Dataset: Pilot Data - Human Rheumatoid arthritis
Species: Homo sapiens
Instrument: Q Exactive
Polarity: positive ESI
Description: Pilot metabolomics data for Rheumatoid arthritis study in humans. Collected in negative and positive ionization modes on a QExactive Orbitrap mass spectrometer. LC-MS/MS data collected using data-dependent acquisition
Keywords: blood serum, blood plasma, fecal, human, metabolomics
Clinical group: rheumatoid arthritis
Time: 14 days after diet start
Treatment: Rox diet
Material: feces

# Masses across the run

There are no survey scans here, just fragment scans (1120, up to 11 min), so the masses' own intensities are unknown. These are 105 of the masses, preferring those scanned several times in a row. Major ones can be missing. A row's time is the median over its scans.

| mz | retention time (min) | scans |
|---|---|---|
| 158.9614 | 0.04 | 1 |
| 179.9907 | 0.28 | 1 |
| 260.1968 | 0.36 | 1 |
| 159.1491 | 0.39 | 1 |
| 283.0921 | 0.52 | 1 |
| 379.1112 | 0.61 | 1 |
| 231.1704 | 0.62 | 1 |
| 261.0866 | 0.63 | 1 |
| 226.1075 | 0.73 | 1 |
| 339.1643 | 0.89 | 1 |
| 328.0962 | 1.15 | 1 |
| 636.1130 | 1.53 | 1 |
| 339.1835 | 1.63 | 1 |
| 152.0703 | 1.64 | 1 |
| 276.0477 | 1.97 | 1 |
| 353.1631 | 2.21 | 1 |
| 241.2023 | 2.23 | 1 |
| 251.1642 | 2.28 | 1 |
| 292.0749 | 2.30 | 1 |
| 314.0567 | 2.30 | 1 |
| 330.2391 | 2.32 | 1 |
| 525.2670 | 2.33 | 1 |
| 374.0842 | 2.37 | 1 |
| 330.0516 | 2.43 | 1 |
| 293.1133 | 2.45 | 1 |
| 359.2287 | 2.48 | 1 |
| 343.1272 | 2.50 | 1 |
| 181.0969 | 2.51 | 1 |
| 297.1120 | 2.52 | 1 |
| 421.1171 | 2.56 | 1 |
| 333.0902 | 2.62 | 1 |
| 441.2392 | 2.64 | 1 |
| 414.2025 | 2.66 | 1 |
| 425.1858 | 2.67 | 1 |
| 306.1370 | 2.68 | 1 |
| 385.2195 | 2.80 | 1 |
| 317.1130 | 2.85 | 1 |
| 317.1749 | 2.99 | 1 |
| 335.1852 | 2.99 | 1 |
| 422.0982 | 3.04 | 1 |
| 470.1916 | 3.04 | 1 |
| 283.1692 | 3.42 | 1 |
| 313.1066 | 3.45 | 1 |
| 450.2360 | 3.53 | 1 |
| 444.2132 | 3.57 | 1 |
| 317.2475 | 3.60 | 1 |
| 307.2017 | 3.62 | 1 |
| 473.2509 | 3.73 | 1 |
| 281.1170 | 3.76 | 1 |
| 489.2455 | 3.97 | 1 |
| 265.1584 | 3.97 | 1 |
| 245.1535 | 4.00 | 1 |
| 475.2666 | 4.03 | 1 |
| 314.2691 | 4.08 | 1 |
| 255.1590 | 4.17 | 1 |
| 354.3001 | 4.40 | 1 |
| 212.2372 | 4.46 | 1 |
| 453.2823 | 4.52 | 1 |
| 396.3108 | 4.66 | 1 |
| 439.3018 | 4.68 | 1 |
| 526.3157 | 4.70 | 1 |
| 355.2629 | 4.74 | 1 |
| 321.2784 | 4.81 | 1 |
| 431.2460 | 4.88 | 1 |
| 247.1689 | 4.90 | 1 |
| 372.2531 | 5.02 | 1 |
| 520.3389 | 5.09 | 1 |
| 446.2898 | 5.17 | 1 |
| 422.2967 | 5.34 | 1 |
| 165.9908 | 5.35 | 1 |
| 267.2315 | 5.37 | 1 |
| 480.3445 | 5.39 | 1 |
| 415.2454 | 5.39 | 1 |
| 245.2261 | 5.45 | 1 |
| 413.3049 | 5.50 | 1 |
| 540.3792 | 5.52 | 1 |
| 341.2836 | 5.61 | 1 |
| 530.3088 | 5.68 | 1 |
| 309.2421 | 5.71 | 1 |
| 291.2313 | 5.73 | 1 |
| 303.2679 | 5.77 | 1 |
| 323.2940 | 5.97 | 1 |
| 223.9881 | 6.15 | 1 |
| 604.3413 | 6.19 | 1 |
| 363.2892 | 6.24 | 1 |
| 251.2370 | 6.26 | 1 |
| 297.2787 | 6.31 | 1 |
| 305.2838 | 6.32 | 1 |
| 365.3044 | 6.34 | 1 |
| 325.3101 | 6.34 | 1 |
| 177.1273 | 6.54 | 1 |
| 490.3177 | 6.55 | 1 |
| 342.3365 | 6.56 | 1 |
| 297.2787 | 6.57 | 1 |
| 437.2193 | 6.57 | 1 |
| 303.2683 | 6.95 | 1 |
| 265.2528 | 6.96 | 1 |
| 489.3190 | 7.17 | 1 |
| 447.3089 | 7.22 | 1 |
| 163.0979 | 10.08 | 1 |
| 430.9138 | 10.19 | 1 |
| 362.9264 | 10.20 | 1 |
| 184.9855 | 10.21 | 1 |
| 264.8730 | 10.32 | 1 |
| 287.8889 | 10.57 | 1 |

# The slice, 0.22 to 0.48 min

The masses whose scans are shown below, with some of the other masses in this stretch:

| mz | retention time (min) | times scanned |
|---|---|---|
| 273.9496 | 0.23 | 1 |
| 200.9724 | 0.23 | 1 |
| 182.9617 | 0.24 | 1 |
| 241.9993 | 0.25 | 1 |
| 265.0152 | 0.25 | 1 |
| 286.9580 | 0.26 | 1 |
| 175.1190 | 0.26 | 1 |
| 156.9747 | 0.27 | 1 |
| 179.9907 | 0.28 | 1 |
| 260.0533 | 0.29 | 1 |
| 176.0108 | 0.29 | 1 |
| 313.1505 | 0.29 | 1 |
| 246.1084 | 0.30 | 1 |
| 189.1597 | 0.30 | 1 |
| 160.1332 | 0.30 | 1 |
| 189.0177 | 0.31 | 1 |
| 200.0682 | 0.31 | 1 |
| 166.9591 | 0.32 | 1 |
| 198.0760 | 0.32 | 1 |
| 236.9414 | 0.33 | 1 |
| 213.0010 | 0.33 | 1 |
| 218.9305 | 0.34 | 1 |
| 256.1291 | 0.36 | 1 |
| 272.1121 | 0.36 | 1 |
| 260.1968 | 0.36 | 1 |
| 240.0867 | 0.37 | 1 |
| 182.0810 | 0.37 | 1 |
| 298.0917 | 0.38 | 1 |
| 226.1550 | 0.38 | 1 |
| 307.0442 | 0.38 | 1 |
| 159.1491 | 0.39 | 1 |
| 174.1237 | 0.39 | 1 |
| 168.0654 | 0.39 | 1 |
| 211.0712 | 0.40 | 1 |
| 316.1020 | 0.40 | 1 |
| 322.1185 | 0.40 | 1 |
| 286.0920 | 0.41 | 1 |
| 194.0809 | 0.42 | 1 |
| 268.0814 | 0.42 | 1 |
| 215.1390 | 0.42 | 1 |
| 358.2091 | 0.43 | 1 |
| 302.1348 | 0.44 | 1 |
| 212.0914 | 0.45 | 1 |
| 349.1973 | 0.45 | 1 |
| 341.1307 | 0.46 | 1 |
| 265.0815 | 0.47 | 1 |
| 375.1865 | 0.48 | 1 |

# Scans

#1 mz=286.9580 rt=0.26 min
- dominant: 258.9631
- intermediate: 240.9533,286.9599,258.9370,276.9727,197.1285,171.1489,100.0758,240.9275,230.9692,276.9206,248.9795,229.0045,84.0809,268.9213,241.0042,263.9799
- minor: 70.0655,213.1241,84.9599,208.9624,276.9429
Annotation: Likely inorganic or metal-containing ion. Estimated probability 0.65.

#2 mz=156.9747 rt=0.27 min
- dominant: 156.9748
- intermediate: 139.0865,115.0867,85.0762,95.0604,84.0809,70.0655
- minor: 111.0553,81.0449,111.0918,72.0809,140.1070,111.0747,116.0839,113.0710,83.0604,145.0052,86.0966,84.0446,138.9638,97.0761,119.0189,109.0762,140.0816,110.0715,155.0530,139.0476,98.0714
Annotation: Precursor loses H2O to 138.9638. No formula scored well. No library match.

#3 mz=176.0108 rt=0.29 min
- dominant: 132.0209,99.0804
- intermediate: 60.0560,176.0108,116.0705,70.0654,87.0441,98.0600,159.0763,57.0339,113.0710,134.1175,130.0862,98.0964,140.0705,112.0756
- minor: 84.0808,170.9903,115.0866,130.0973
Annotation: Precursor loses CO2 to 132.0209. Low-mass fragments fit 87.0441 C4H7O2+, 57.0339 C3H5O+. No formula scored well. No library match.

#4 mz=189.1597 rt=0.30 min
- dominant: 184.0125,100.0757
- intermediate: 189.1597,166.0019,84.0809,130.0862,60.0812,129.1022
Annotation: Composition C9H21N2O2+; not identified further. Some main peaks are unassigned, so the spectrum may be mixed.

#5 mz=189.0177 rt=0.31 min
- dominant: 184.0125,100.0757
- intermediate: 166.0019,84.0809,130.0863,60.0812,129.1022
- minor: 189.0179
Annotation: No formula scored well. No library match.

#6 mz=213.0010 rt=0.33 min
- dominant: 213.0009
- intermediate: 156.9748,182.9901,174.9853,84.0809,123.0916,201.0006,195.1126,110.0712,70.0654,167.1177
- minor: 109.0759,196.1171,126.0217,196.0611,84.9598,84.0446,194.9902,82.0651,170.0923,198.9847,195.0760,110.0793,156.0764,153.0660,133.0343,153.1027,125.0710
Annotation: Precursor loses H2O to 194.9902, CH2O to 182.9901. No formula scored well. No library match.

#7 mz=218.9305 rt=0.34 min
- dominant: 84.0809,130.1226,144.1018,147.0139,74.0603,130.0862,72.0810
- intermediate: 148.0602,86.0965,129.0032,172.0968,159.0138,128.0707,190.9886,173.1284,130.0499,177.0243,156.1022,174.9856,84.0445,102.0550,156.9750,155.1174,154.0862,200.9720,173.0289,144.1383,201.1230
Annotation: No formula scored well. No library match.

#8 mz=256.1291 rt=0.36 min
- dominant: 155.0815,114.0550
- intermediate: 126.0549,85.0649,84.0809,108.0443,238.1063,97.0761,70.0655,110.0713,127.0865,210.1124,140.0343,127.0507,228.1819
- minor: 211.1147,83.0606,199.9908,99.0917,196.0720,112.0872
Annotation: Formula candidates: C11H18N3O4+ 0.65. Top candidate: [M+H]+ of C11H17N3O4. If C11H18N3O4+: assigned ions: 196.0720 C8H10N3O3+, 155.0815 C7H11N2O2+, 140.0343 C6H6NO3+, 127.0865 C6H11N2O+, 127.0507 C5H7N2O2+, 126.0549 C6H8NO2+, 114.0550 C5H8NO2+, 112.0872 C5H10N3+, 110.0713 C5H8N3+, 108.0443 C6H6NO+, 99.0917 C5H11N2+, 97.0761 C5H9N2+, 85.0649 C5H9O+, 84.0809 C5H10N+, 83.0606 C4H7N2+, 70.0655 C4H8N+. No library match.

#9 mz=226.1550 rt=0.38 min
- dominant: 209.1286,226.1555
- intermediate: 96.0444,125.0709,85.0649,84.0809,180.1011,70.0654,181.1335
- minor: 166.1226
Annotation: C11H20N3O2+; most likely C11H19N3O2 as [M+H]+. No structure assigned. Estimated probability 0.92. Class: Carboxylic acids and derivatives.
Assigned peaks: 70.0654 C4H8N+ loss of C7H12N2O2 | 84.0809 C5H10N+ loss of C6H10N2O2 | 85.0649 C5H9O+ loss of C6H11N3O | 96.0444 C5H6NO+ loss of C6H14N2O | 125.0709 C6H9N2O+ loss of C5H11NO | 166.1226 C10H16NO+ loss of CH4N2O | 180.1011 C10H14NO2+ loss of CH6N2 | 181.1335 C10H17N2O+ loss of CH3NO | 209.1286 C11H17N2O2+ loss of NH3 | 226.1555 precursor
Ranked candidates for C11H19N3O2 [M+H]+: NCCCCC1NC(=O)C2CCCN2C1=O: 40% | not listed: 60%

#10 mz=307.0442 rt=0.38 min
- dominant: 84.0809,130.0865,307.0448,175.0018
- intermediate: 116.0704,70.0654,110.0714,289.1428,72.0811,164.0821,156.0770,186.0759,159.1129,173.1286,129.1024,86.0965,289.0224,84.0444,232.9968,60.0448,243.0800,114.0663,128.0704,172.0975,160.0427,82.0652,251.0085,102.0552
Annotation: Precursor loses C5H8O4 to 175.0018. Low-mass fragments fit 156.0770 C6H10N3O2+, 130.0865 C6H12NO2+, 128.0704 C6H10NO2+, 116.0704 C5H10NO2+, 114.0663 C4H8N3O+, 110.0714 C5H8N3+, 102.0552 C4H8NO2+, 86.0965 C5H12N+, 84.0809 C5H10N+, 84.0444 C4H6NO+, 82.0652 C5H8N+, 72.0811 C4H10N+, 70.0654 C4H8N+, 60.0448 C2H6NO+. Commonly read as 110.0714 (histidine immonium), 84.0809 (lysine or pipecolate immonium), 70.0654 (proline immonium), though other structures fit. No formula scored well. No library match.

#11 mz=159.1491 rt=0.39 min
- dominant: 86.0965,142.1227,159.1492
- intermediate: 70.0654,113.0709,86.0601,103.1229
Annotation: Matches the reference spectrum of C3:0 Cadaverine. Formula C8H18N2O, ion [M+H]+, structure CCC(=O)NCCCCCN.
Assigned peaks: 86.0601 C4H8NO+ (*CNC(=O)CC) | 86.0965 C5H12N+ (*CCCCCN) | 103.1229 C5H15N2+ (*NCCCCCN) | 142.1227 C8H16NO+ loss of NH3 | 159.1492 precursor

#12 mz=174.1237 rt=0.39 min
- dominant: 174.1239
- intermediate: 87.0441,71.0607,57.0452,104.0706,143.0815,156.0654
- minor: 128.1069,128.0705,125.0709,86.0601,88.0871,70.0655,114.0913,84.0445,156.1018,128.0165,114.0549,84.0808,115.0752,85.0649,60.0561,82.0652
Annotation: C7H16N3O2+; most likely C7H15N3O2 as [M+H]+. No structure assigned. Estimated probability 0.94. Class: Carboxylic acids and derivatives.
Assigned peaks: 57.0452 C2H5N2+ loss of C5H11NO2 | 70.0655 C4H8N+ loss of C3H8N2O2 | 71.0607 C3H7N2+ loss of C4H9NO2 | 82.0652 C5H8N+ loss of C2H8N2O2 | 84.0445 C4H6NO+ loss of C3H10N2O | 84.0808 C5H10N+ loss of C2H6N2O2 | 85.0649 C5H9O+ loss of C2H7N3O | 86.0601 C4H8NO+ loss of C3H8N2O | 87.0441 C4H7O2+ loss of C3H9N3 | 88.0871 C3H10N3+ loss of C4H6O2 | 104.0706 C4H10NO2+ loss of C3H6N2 | 114.0549 C5H8NO2+ loss of C2H8N2 | 114.0913 C6H12NO+ loss of CH4N2O | 115.0752 C6H11O2+ loss of CH5N3 | 125.0709 C6H9N2O+ | 128.0705 C6H10NO2+ loss of CH6N2 | 143.0815 C6H11N2O2+ loss of CH5N | 174.1239 precursor
Ranked candidates for C7H15N3O2 [M+H]+: CN=C(NC)NCCCC(=O)O (in silico): 22% | not listed: 78%

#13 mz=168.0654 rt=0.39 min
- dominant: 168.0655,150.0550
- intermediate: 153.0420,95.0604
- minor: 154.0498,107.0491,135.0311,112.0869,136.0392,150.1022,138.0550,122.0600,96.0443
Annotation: Level 3: related to the [M+H]+ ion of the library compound, CCCNc1cc(C(=O)O)ccc1O, with -C2H4 (-28.0313 Da). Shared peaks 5, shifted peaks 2. That gives C8H9NO3 ([M+H]+). Treat the relationship as a lead only.
Assigned peaks: 122.0600 C7H8NO+ loss of CH2O2 | 136.0392 C7H6NO2+ loss of CH4O | 150.0550 C8H8NO2+ loss of H2O | 153.0420 C7H7NO3+• | 154.0498 C7H8NO3+ loss of CH2 | 168.0655 precursor

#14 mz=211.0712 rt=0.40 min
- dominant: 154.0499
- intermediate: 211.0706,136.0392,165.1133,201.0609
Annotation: C9H11N2O4+; most likely C9H10N2O4 as [M+H]+. No structure assigned. Estimated probability 0.96.
Assigned peaks: 136.0392 C7H6NO2+ loss of C2H5NO2 | 154.0499 C7H8NO3+ loss of C2H3NO | 211.0706 precursor

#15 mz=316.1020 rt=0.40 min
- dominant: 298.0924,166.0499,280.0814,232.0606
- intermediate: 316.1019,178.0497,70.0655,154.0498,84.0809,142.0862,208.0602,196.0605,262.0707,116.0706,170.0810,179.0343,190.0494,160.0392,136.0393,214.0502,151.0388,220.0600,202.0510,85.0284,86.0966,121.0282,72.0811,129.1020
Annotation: C13H18NO8+; most likely C13H17NO8 as [M+H]+. No structure assigned. Estimated probability 0.95.
Assigned peaks: 70.0655 C4H8N+ | 72.0811 C4H10N+ | 84.0809 C5H10N+ | 85.0284 C4H5O2+ | 86.0966 C5H12N+ | 116.0706 C5H10NO2+ | 121.0282 C7H5O2+ loss of C6H13NO6 | 136.0393 C7H6NO2+ loss of C6H12O6 | 142.0862 C7H12NO2+ loss of C6H6O6 | 151.0388 C8H7O3+ loss of C5H11NO5 | 154.0498 C7H8NO3+ loss of C6H10O5 | 160.0392 C9H6NO2+ | 166.0499 C8H8NO3+ loss of C5H10O5 | 170.0810 C8H12NO3+ loss of C5H6O5 | 178.0497 C9H8NO3+ loss of C4H10O5 | 179.0343 C9H7O4+ loss of C4H11NO4 | 190.0494 C10H8NO3+ | 196.0605 C9H10NO4+ loss of C4H8O4 | 208.0602 C10H10NO4+ loss of C3H8O4 | 214.0502 C12H8NO3+ | 220.0600 C11H10NO4+ | 232.0606 C12H10NO4+ | 262.0707 C13H12NO5+ loss of 3 H2O | 280.0814 C13H14NO6+ loss of 2 H2O | 298.0924 C13H16NO7+ loss of H2O | 316.1019 precursor

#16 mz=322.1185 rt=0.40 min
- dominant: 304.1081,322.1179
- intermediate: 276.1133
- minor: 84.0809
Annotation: C18H16N3O3+; most likely C18H15N3O3 as [M+H]+. No structure assigned. Estimated probability 0.87.
Assigned peaks: 276.1133 C17H14N3O+ loss of CH2O2 | 304.1081 C18H14N3O2+ loss of H2O | 322.1179 precursor
Ranked candidates for C18H15N3O3 [M+H]+: Brevianamide M, O=C1NC(O)c2nc3ccccc3c(=O)n2C1Cc1ccccc1: 50% | O=C1C2=C(C3=NCCc4c[nH]c1c43)C1(C=CC(=O)C3OC31)CCN2 (in silico): 5% | not listed: 45%

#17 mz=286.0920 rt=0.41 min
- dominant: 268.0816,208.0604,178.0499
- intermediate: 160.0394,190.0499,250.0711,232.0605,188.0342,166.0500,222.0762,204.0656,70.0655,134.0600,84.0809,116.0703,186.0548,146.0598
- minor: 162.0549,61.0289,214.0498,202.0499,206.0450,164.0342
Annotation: C12H16NO7+; most likely C12H15NO7 as [M+H]+. No structure assigned. Estimated probability 0.98.
Assigned peaks: 61.0289 C2H5O2+ | 70.0655 C4H8N+ | 84.0809 C5H10N+ | 116.0703 C5H10NO2+ loss of C7H6O5 | 134.0600 C8H8NO+ loss of C4H8O6 | 146.0598 C9H8NO+ loss of C3H8O6 | 160.0394 C9H6NO2+ | 162.0549 C9H8NO2+ loss of C3H8O5 | 164.0342 C8H6NO3+ loss of C4H10O4 | 166.0500 C8H8NO3+ loss of C4H8O4 | 178.0499 C9H8NO3+ loss of C3H8O4 | 186.0548 C11H8NO2+ | 188.0342 C10H6NO3+ | 190.0499 C10H8NO3+ | 202.0499 C11H8NO3+ | 204.0656 C11H10NO3+ | 206.0450 C10H8NO4+ | 208.0604 C10H10NO4+ loss of C2H6O3 | 214.0498 C12H8NO3+ | 222.0762 C11H12NO4+ loss of CH2O2 + H2O | 232.0605 C12H10NO4+ loss of 3 H2O | 250.0711 C12H12NO5+ loss of 2 H2O | 268.0816 C12H14NO6+ loss of H2O

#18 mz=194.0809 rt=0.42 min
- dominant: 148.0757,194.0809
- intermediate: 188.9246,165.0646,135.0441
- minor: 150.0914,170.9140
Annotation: Composition C10H12NO3+; not identified further. Estimated probability 0.99.
Assigned peaks: 135.0441 C8H7O2+ loss of C2H5NO | 148.0757 C9H10NO+ loss of CH2O2 | 150.0914 C9H12NO+ loss of CO2 | 194.0809 precursor

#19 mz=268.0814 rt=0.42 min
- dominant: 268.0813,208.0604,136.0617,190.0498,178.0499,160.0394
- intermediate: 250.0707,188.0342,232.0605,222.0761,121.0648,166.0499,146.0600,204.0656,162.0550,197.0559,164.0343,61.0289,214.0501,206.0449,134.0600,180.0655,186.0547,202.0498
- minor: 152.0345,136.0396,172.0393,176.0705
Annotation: Comes out with scan 17, and the two masses fit one molecule, C12H15NO7, as [M+H]+ there and [M+H-H2O]+ here. So this ion is probably C12H14NO6+.
Assigned peaks: 61.0289 C2H5O2+ | 121.0648 C8H9O+ loss of C4H5NO5 | 134.0600 C8H8NO+ loss of C4H6O5 | 136.0396 C7H6NO2+ loss of C5H8O4 | 146.0600 C9H8NO+ loss of C3H6O5 | 152.0345 C7H6NO3+ loss of C5H8O3 | 160.0394 C9H6NO2+ loss of C3H8O4 | 162.0550 C9H8NO2+ loss of C3H6O4 | 164.0343 C8H6NO3+ loss of C4H8O3 | 166.0499 C8H8NO3+ loss of C4H6O3 | 172.0393 C10H6NO2+ | 176.0705 C10H10NO2+ loss of C2H4O4 | 178.0499 C9H8NO3+ loss of C3H6O3 | 180.0655 C9H10NO3+ loss of C3H4O3 | 186.0547 C11H8NO2+ | 188.0342 C10H6NO3+ | 190.0498 C10H8NO3+ loss of C2H6O3 | 202.0498 C11H8NO3+ | 204.0656 C11H10NO3+ loss of CH2O2 + H2O | 206.0449 C10H8NO4+ loss of C2H6O2 | 208.0604 C10H10NO4+ loss of C2H4O2 | 214.0501 C12H8NO3+ loss of 3 H2O | 222.0761 C11H12NO4+ loss of CH2O2 | 232.0605 C12H10NO4+ loss of 2 H2O | 250.0707 C12H12NO5+ loss of H2O | 268.0813 precursor

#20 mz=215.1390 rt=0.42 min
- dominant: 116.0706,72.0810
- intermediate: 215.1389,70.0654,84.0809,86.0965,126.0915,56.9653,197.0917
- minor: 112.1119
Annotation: Formula C10H18N2O3, ion [M+H]+. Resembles Valylproline (CC(C)C(N)C(=O)N1CCCC1C(=O)O) but not peak for peak; possibly an isomer. Belongs to Organic acids and derivatives / Carboxylic acids and derivatives.
Assigned peaks: 70.0654 C4H8N+ loss of C6H11NO3 | 72.0810 C4H10N+ loss of C6H9NO3 | 84.0809 C5H10N+ loss of C5H9NO3 | 86.0965 C5H12N+ loss of C5H7NO3 | 116.0706 C5H10NO2+ loss of C5H9NO | 215.1389 precursor

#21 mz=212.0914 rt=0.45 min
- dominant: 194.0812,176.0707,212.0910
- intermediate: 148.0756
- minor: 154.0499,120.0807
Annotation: [M+H]+ of C10H13NO4, probably CC(O)CNc1cc(C(=O)O)ccc1O. Estimated probability 0.71.
Assigned peaks: 120.0807 C8H10N+ loss of C2H4O4 | 148.0756 C9H10NO+ loss of CH2O2 + H2O | 154.0499 C7H8NO3+ (*Nc1cc(C(=O)O)ccc1O) | 176.0707 C10H10NO2+ loss of 2 H2O | 194.0812 C10H12NO3+ loss of H2O | 212.0910 precursor
Ranked candidates for C10H13NO4 [M+H]+: CC(O)CNc1cc(C(=O)O)ccc1O: 71% | not listed: 29%

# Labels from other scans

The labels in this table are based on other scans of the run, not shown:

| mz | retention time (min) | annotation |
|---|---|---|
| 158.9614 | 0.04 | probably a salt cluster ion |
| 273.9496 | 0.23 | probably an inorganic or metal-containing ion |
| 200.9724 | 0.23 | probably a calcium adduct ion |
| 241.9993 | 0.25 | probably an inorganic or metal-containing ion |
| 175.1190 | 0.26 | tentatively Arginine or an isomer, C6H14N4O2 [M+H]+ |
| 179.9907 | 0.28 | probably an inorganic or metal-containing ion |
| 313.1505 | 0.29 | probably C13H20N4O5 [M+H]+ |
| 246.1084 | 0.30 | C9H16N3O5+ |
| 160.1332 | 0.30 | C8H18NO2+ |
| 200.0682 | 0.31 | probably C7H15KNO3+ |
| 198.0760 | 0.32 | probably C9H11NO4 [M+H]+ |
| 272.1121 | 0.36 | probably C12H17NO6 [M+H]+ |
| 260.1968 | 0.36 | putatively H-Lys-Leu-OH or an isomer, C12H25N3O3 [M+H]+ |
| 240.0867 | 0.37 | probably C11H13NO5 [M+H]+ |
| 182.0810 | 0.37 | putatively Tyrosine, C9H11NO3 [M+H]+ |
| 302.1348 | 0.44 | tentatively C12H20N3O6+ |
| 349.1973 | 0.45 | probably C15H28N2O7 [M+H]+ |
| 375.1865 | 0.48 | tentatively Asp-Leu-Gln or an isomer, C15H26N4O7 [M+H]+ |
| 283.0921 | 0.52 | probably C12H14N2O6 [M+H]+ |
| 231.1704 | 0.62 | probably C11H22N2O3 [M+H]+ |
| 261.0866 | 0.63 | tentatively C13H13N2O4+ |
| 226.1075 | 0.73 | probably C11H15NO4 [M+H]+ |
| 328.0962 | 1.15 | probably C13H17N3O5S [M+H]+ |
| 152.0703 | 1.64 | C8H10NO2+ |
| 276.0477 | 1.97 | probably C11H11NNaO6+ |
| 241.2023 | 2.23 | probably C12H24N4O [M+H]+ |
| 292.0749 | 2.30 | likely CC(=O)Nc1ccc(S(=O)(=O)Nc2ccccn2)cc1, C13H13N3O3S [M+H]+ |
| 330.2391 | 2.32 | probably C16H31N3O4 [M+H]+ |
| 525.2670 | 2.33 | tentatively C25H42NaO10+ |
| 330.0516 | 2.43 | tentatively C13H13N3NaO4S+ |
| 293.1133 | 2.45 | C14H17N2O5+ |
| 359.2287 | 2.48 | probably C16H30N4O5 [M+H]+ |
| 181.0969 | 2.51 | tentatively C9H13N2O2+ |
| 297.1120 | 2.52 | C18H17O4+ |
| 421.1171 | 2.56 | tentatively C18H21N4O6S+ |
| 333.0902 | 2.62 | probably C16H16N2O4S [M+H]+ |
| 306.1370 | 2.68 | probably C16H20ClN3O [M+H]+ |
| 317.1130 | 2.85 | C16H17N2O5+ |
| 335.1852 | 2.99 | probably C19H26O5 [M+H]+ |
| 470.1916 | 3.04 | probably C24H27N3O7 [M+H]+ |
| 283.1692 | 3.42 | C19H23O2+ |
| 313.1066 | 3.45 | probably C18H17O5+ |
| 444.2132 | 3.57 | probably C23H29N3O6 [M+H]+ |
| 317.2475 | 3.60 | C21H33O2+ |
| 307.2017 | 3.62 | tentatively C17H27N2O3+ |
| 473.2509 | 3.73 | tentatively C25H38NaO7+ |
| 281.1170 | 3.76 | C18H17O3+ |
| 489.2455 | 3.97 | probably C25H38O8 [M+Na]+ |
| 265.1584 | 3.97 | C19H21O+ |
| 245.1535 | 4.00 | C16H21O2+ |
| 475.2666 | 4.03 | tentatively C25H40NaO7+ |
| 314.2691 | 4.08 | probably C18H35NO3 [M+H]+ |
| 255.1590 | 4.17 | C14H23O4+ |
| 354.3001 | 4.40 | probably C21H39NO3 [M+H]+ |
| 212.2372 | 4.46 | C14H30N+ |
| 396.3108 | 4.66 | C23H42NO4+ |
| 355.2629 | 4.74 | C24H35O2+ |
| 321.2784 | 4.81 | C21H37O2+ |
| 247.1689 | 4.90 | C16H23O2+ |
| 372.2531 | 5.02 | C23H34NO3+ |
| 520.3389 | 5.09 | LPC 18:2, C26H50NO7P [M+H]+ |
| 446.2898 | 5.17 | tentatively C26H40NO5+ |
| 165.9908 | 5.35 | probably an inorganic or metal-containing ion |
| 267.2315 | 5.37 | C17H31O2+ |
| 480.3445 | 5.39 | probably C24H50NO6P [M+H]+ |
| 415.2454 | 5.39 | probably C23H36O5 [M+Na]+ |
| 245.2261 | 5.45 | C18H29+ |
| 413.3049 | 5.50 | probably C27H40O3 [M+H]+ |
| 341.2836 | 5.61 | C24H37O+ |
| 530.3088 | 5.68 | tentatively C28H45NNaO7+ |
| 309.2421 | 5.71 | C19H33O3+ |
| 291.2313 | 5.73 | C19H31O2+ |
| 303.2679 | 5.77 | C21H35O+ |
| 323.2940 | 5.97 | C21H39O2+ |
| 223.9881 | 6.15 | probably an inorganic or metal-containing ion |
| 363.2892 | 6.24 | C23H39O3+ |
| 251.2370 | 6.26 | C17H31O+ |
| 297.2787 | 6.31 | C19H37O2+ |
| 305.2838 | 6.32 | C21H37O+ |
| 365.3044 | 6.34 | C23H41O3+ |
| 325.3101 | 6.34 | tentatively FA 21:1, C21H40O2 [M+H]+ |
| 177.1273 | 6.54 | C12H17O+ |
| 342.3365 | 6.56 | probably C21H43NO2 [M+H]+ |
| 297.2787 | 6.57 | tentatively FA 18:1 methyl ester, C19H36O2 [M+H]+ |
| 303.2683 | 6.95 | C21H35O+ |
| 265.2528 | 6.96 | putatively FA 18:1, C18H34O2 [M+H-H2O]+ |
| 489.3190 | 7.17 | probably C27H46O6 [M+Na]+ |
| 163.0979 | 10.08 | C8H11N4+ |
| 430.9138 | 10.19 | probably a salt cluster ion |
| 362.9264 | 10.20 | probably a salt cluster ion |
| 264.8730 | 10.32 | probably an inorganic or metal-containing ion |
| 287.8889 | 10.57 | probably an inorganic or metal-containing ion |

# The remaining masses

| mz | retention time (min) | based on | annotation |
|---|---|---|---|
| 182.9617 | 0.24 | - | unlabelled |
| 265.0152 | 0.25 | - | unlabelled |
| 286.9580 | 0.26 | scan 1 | probably an inorganic or metal-containing ion |
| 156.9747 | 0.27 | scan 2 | unlabelled |
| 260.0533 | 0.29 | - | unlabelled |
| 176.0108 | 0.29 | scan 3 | unlabelled |
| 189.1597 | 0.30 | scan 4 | probably C9H21N2O2+ (the spectrum may be mixed) |
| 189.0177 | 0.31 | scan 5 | unlabelled |
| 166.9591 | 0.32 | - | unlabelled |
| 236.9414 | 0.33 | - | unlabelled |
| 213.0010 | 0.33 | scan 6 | unlabelled |
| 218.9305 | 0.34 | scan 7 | unlabelled |
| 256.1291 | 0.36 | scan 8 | unlabelled |
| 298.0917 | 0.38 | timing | probably [M+H-H2O]+ of the molecule that gives 316.1020 (C13H17NO8) |
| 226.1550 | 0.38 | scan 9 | probably C11H19N3O2 [M+H]+ |
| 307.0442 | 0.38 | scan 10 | unlabelled |
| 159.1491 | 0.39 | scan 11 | putatively C3:0 Cadaverine, C8H18N2O [M+H]+ |
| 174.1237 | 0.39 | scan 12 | probably C7H15N3O2 [M+H]+ |
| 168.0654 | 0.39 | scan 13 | probably C8H9NO3 [M+H]+ |
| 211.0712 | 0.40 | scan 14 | probably C9H10N2O4 [M+H]+ |
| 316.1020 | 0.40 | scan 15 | probably C13H17NO8 [M+H]+ |
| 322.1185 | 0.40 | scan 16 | probably C18H15N3O3 [M+H]+ |
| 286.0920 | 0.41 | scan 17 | probably C12H15NO7 [M+H]+ |
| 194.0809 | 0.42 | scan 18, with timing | probably [M+H-H2O]+ of the molecule that gives 212.0914 (likely CC(O)CNc1cc(C(=O)O)ccc1O) |
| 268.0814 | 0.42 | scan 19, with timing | probably [M+H-H2O]+ of the molecule that gives 286.0920 (C12H15NO7) |
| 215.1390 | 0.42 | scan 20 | tentatively Valylproline or an isomer, C10H18N2O3 [M+H]+ |
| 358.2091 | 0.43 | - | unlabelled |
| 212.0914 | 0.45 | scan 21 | likely CC(O)CNc1cc(C(=O)O)ccc1O, C10H13NO4 [M+H]+ |
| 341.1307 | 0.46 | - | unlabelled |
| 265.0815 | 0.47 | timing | probably [M+H-H2O]+ of the molecule that gives 283.0921 (C12H14N2O6) |
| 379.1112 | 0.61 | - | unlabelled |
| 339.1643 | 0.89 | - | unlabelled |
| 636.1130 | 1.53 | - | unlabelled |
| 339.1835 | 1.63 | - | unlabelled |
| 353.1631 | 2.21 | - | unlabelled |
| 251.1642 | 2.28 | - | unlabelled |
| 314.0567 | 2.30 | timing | probably [M+Na]+ of the molecule that gives 292.0749 (likely CC(=O)Nc1ccc(S(=O)(=O)Nc2ccccn2)cc1) |
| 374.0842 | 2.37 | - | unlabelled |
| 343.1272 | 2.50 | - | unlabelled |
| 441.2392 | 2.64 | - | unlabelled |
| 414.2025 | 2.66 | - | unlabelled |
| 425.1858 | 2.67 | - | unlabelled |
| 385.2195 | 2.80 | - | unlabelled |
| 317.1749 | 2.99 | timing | probably [M+H-H2O]+ of the molecule that gives 335.1852 (C19H26O5) |
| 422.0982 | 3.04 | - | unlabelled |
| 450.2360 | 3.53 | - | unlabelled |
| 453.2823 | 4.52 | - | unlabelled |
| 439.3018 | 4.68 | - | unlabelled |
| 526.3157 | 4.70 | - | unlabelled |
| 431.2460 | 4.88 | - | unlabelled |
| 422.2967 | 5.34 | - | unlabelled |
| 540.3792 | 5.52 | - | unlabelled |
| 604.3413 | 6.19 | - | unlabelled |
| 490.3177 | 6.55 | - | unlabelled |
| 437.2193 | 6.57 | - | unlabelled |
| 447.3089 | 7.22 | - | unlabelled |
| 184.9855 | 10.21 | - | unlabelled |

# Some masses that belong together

- At 0.40 min, 2 masses probably come from one molecule, C13H17NO8: 316.1020 [M+H]+ and 298.0917 [M+H-H2O]+.
- At 0.41 min, 2 masses probably come from one molecule, C12H15NO7: 286.0920 [M+H]+ and 268.0814 [M+H-H2O]+.
- At 0.45 min, 2 masses probably come from one molecule, likely CC(O)CNc1cc(C(=O)O)ccc1O (C10H13NO4): 212.0914 [M+H]+ and 194.0809 [M+H-H2O]+.
- At 0.52 min, 2 masses probably come from one molecule, C12H14N2O6: 283.0921 [M+H]+ and 265.0815 [M+H-H2O]+.
- At 2.30 min, 2 masses probably come from one molecule, likely CC(=O)Nc1ccc(S(=O)(=O)Nc2ccccn2)cc1 (C13H13N3O3S): 292.0749 [M+H]+ and 314.0567 [M+Na]+.
- At 2.99 min, 2 masses probably come from one molecule, C19H26O5: 335.1852 [M+H]+ and 317.1749 [M+H-H2O]+.